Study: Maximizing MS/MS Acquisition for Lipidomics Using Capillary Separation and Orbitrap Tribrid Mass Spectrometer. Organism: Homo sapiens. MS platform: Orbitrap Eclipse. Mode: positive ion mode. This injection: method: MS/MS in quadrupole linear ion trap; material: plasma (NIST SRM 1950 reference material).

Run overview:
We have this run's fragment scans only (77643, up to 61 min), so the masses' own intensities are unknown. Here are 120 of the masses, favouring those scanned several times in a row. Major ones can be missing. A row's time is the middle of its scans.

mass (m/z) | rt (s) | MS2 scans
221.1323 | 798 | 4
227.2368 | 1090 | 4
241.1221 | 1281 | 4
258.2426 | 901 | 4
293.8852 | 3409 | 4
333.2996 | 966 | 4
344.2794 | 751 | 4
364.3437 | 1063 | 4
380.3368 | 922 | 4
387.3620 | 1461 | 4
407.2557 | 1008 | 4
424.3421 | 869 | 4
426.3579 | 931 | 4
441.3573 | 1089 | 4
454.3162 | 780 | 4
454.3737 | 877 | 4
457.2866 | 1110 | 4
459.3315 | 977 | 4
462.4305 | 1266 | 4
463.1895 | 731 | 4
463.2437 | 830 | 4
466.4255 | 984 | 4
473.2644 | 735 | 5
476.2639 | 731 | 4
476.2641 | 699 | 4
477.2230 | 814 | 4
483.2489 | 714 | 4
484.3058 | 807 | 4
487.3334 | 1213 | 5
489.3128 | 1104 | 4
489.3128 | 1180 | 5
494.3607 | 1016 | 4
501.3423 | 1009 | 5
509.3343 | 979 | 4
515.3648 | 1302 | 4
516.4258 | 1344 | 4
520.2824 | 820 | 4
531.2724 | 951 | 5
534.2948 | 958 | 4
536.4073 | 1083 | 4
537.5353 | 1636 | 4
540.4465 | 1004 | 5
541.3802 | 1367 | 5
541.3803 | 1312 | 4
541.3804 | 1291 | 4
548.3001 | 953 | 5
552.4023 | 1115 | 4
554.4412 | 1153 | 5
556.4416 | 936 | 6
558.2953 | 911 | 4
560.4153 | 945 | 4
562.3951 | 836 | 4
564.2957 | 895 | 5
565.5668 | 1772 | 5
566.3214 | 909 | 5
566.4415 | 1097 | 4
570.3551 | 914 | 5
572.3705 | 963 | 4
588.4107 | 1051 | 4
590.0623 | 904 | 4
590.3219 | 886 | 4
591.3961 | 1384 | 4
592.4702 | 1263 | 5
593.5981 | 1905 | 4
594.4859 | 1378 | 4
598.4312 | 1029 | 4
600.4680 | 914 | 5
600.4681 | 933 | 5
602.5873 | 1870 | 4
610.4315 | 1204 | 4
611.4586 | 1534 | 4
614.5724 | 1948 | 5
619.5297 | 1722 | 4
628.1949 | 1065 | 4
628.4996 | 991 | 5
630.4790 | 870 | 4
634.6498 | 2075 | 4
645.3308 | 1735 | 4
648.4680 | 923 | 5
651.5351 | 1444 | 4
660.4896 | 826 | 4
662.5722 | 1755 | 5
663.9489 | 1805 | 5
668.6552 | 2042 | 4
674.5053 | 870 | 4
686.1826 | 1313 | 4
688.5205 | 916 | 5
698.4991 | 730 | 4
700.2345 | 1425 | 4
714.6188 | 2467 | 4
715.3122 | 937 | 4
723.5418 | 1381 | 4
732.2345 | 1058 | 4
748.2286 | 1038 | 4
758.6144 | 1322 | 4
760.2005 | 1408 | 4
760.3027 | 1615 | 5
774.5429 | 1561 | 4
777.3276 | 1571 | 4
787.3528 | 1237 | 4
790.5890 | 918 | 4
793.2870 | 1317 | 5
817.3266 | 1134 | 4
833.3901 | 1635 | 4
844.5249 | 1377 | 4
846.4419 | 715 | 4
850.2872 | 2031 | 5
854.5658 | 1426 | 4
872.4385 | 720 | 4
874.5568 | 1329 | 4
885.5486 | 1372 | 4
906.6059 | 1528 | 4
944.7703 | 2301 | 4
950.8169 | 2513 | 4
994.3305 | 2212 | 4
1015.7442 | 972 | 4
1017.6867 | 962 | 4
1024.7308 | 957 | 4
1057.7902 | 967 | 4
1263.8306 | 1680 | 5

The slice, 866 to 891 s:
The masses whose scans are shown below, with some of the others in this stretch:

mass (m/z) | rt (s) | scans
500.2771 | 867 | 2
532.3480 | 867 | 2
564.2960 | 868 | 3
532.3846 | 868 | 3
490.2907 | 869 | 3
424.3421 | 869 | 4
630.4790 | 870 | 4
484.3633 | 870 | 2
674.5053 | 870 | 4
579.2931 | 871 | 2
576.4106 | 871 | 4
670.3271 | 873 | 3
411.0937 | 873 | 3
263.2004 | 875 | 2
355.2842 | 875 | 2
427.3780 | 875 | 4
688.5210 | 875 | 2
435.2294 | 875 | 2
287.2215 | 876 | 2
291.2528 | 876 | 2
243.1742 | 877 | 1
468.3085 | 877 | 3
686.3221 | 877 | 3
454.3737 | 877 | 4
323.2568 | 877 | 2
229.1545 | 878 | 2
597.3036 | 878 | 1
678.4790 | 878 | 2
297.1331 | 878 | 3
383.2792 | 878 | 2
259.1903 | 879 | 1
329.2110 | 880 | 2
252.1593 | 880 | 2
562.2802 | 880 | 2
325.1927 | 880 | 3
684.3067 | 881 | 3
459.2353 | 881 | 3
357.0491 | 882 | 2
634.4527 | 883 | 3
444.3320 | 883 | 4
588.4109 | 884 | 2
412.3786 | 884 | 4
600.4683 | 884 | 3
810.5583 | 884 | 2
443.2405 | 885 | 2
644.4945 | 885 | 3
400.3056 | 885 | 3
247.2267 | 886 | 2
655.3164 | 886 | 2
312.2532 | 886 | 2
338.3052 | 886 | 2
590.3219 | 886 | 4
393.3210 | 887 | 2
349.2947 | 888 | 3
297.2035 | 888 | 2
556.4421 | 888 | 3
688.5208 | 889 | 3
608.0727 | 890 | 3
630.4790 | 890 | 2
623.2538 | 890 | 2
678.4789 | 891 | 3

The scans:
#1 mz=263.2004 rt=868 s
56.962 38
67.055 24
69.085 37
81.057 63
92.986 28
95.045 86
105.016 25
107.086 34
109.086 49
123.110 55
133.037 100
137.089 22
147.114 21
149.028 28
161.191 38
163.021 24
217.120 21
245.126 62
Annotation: No formula scored well. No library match.

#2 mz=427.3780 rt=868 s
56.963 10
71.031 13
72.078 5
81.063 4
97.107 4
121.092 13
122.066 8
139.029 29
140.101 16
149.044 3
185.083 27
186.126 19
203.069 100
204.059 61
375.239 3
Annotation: Ion formula probably C26H51O4+. Some main peaks are unassigned, so the spectrum may be mixed.

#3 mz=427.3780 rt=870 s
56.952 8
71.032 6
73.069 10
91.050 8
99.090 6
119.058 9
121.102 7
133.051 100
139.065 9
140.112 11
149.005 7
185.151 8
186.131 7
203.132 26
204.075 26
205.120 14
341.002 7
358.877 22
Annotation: Composition C26H51O4+; not identified further. This scan alone may not settle the call.

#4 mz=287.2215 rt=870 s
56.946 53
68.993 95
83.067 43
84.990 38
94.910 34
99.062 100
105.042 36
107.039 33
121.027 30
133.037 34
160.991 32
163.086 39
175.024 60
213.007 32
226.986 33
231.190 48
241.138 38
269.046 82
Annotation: Ion formula probably C16H31O4+. Some main peaks are unassigned, so the spectrum may be mixed.

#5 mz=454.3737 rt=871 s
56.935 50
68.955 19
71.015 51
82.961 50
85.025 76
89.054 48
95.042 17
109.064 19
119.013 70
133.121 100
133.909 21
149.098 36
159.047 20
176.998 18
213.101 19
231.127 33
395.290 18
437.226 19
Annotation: Composition C23H52NO7+; not identified further. This scan alone may not settle the call. Some main peaks are unassigned, so the spectrum may be mixed.

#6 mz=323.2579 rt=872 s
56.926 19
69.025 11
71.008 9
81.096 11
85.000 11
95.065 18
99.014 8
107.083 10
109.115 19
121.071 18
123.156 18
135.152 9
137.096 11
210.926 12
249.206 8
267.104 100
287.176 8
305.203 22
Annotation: No formula scored well. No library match.

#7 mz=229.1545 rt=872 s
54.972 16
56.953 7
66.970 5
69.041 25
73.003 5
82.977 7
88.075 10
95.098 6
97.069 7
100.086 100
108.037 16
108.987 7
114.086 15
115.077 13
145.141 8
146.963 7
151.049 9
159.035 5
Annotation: Ion formula probably C11H21N2O3+. This scan alone may not settle the call. Some main peaks are unassigned, so the spectrum may be mixed.

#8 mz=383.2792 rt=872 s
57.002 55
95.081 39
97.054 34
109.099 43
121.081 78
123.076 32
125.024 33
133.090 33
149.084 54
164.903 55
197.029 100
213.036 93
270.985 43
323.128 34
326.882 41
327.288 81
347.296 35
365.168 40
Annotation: Ion formula probably C22H39O5+.

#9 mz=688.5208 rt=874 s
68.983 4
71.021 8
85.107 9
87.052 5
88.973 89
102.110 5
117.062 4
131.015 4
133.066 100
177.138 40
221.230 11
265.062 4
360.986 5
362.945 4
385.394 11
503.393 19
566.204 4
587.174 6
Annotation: Ion formula probably C34H74NO12+. This scan alone may not settle the call. Some main peaks are unassigned, so the spectrum may be mixed.

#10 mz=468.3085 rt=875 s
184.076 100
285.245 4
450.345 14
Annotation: Composition C22H47NO7P+; not identified further. Class: Glycerophospholipids.
Peak formulas, by exact mass:
- 184.076 = C12H10NO+

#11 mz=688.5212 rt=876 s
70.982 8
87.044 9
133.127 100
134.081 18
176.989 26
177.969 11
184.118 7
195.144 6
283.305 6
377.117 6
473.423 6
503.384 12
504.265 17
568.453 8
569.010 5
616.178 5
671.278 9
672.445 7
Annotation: Ion formula probably C34H74NO12+. This scan alone may not settle the call. Some main peaks are unassigned, so the spectrum may be mixed.

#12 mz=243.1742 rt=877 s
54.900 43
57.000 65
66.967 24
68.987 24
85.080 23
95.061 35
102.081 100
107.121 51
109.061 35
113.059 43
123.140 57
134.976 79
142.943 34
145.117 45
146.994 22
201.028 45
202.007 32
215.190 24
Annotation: No formula scored well. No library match.

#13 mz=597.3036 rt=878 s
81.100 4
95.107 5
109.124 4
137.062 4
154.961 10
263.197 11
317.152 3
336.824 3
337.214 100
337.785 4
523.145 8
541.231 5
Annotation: Ion formula probably C32H46NaO9+.
Peak formulas, by exact mass:
- 263.197 = C15H28NaO2+

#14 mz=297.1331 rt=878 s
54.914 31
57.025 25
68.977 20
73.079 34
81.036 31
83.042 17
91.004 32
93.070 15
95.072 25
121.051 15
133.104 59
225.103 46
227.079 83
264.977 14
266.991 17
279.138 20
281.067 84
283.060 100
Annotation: No formula scored well. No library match.

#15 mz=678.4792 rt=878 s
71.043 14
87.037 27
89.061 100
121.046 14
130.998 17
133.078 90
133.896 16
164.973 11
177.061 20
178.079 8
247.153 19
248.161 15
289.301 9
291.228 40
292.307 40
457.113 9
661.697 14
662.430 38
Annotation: Composition C35H68NO11+; not identified further. This scan alone may not settle the call. Some main peaks are unassigned, so the spectrum may be mixed.

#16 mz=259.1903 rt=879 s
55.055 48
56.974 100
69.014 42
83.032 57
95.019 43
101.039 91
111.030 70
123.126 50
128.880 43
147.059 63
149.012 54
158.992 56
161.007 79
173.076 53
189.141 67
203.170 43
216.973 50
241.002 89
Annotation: Ion formula probably C14H27O4+.

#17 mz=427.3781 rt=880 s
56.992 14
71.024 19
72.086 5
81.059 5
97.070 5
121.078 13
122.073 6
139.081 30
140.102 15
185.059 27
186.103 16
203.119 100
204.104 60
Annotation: Composition C26H51O4+; not identified further. This scan alone may not settle the call. Some main peaks are unassigned, so the spectrum may be mixed.

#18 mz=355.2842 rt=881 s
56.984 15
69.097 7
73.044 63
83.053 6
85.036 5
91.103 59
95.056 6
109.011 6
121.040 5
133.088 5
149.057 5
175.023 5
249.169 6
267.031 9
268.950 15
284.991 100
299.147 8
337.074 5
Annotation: Reads as siloxane background ion. This scan alone may not settle the call.

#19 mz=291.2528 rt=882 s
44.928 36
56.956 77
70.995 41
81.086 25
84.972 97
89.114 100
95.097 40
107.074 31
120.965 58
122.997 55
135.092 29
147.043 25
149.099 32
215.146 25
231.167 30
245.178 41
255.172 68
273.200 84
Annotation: No formula scored well. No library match.

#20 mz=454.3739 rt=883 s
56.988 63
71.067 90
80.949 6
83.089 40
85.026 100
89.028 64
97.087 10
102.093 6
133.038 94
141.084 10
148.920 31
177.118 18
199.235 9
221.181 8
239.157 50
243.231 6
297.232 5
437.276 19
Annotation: Composition C23H52NO7+; not identified further. This scan alone may not settle the call. Some main peaks are unassigned, so the spectrum may be mixed.

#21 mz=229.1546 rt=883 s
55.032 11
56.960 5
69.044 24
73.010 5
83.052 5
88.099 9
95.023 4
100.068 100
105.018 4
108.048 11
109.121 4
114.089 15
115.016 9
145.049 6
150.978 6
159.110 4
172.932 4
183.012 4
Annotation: Ion formula probably C11H21N2O3+. This scan alone may not settle the call. Some main peaks are unassigned, so the spectrum may be mixed.

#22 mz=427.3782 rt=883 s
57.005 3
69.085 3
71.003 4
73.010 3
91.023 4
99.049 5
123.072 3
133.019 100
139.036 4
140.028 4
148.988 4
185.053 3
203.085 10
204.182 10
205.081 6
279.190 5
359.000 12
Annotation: Composition C26H51O4+; not identified further. This scan alone may not settle the call. Some main peaks are unassigned, so the spectrum may be mixed.

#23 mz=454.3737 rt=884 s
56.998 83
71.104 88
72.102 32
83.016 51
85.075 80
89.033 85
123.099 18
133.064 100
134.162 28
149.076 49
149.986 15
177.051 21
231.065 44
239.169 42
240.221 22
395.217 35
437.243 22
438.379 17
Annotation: Composition C23H52NO7+; not identified further. This scan alone may not settle the call. Some main peaks are unassigned, so the spectrum may be mixed.

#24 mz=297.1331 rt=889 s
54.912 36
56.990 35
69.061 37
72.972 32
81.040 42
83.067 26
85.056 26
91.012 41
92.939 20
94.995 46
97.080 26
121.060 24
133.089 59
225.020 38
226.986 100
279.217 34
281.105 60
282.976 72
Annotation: Ion formula probably C15H21O6+. This ion alone may not settle the call. Some main peaks are unassigned, so the spectrum may be mixed.

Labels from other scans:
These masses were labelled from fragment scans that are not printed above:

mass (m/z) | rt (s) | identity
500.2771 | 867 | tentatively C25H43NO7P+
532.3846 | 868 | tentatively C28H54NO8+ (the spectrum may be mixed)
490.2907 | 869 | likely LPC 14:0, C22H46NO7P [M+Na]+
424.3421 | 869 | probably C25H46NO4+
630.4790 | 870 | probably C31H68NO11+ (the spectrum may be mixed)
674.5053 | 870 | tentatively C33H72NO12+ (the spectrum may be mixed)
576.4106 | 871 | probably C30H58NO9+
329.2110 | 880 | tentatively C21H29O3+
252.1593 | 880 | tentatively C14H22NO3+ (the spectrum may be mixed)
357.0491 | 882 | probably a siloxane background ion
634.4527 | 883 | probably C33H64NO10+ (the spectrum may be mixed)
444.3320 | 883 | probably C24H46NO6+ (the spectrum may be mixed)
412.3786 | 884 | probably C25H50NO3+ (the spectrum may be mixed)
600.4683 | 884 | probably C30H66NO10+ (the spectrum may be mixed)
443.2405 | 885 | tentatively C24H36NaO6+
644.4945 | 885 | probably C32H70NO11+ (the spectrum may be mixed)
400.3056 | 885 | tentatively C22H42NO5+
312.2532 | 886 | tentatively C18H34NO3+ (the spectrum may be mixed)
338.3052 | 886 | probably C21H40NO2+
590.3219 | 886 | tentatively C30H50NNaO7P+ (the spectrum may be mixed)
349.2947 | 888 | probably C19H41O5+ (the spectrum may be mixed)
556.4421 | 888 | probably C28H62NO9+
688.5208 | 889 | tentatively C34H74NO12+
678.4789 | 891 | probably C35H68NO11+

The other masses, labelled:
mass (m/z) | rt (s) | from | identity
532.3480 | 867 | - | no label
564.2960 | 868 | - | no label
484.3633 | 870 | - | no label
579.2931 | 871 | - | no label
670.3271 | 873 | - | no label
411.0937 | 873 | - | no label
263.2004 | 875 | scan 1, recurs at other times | no label (perhaps background, or a peak's tail)
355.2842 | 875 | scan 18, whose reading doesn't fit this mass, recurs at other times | no label (perhaps background, or a peak's tail)
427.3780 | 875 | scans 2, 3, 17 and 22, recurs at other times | tentatively C26H51O4+ (the spectrum may be mixed) (perhaps background, or a peak's tail)
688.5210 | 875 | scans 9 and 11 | tentatively C34H74NO12+ (the spectrum may be mixed)
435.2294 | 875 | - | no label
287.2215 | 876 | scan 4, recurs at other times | tentatively C16H31O4+ (the spectrum may be mixed) (perhaps background, or a peak's tail)
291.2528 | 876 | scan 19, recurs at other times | no label (perhaps background, or a peak's tail)
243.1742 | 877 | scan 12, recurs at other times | no label (perhaps background, or a peak's tail)
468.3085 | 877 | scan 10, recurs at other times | C22H47NO7P+ (perhaps background, or a peak's tail)
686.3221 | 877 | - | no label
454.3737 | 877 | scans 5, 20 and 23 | probably C23H52NO7+ (the spectrum may be mixed)
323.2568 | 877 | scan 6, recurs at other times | no label (perhaps background, or a peak's tail)
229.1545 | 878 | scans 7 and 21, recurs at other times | tentatively C11H21N2O3+ (the spectrum may be mixed) (perhaps background, or a peak's tail)
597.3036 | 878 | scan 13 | tentatively C32H46NaO9+
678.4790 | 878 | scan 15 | probably C35H68NO11+ (the spectrum may be mixed)
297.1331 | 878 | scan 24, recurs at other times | tentatively C15H21O6+ (the spectrum may be mixed) (perhaps background, or a peak's tail)
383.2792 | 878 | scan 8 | tentatively C22H39O5+
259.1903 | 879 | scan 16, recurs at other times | tentatively C14H27O4+ (perhaps background, or a peak's tail)
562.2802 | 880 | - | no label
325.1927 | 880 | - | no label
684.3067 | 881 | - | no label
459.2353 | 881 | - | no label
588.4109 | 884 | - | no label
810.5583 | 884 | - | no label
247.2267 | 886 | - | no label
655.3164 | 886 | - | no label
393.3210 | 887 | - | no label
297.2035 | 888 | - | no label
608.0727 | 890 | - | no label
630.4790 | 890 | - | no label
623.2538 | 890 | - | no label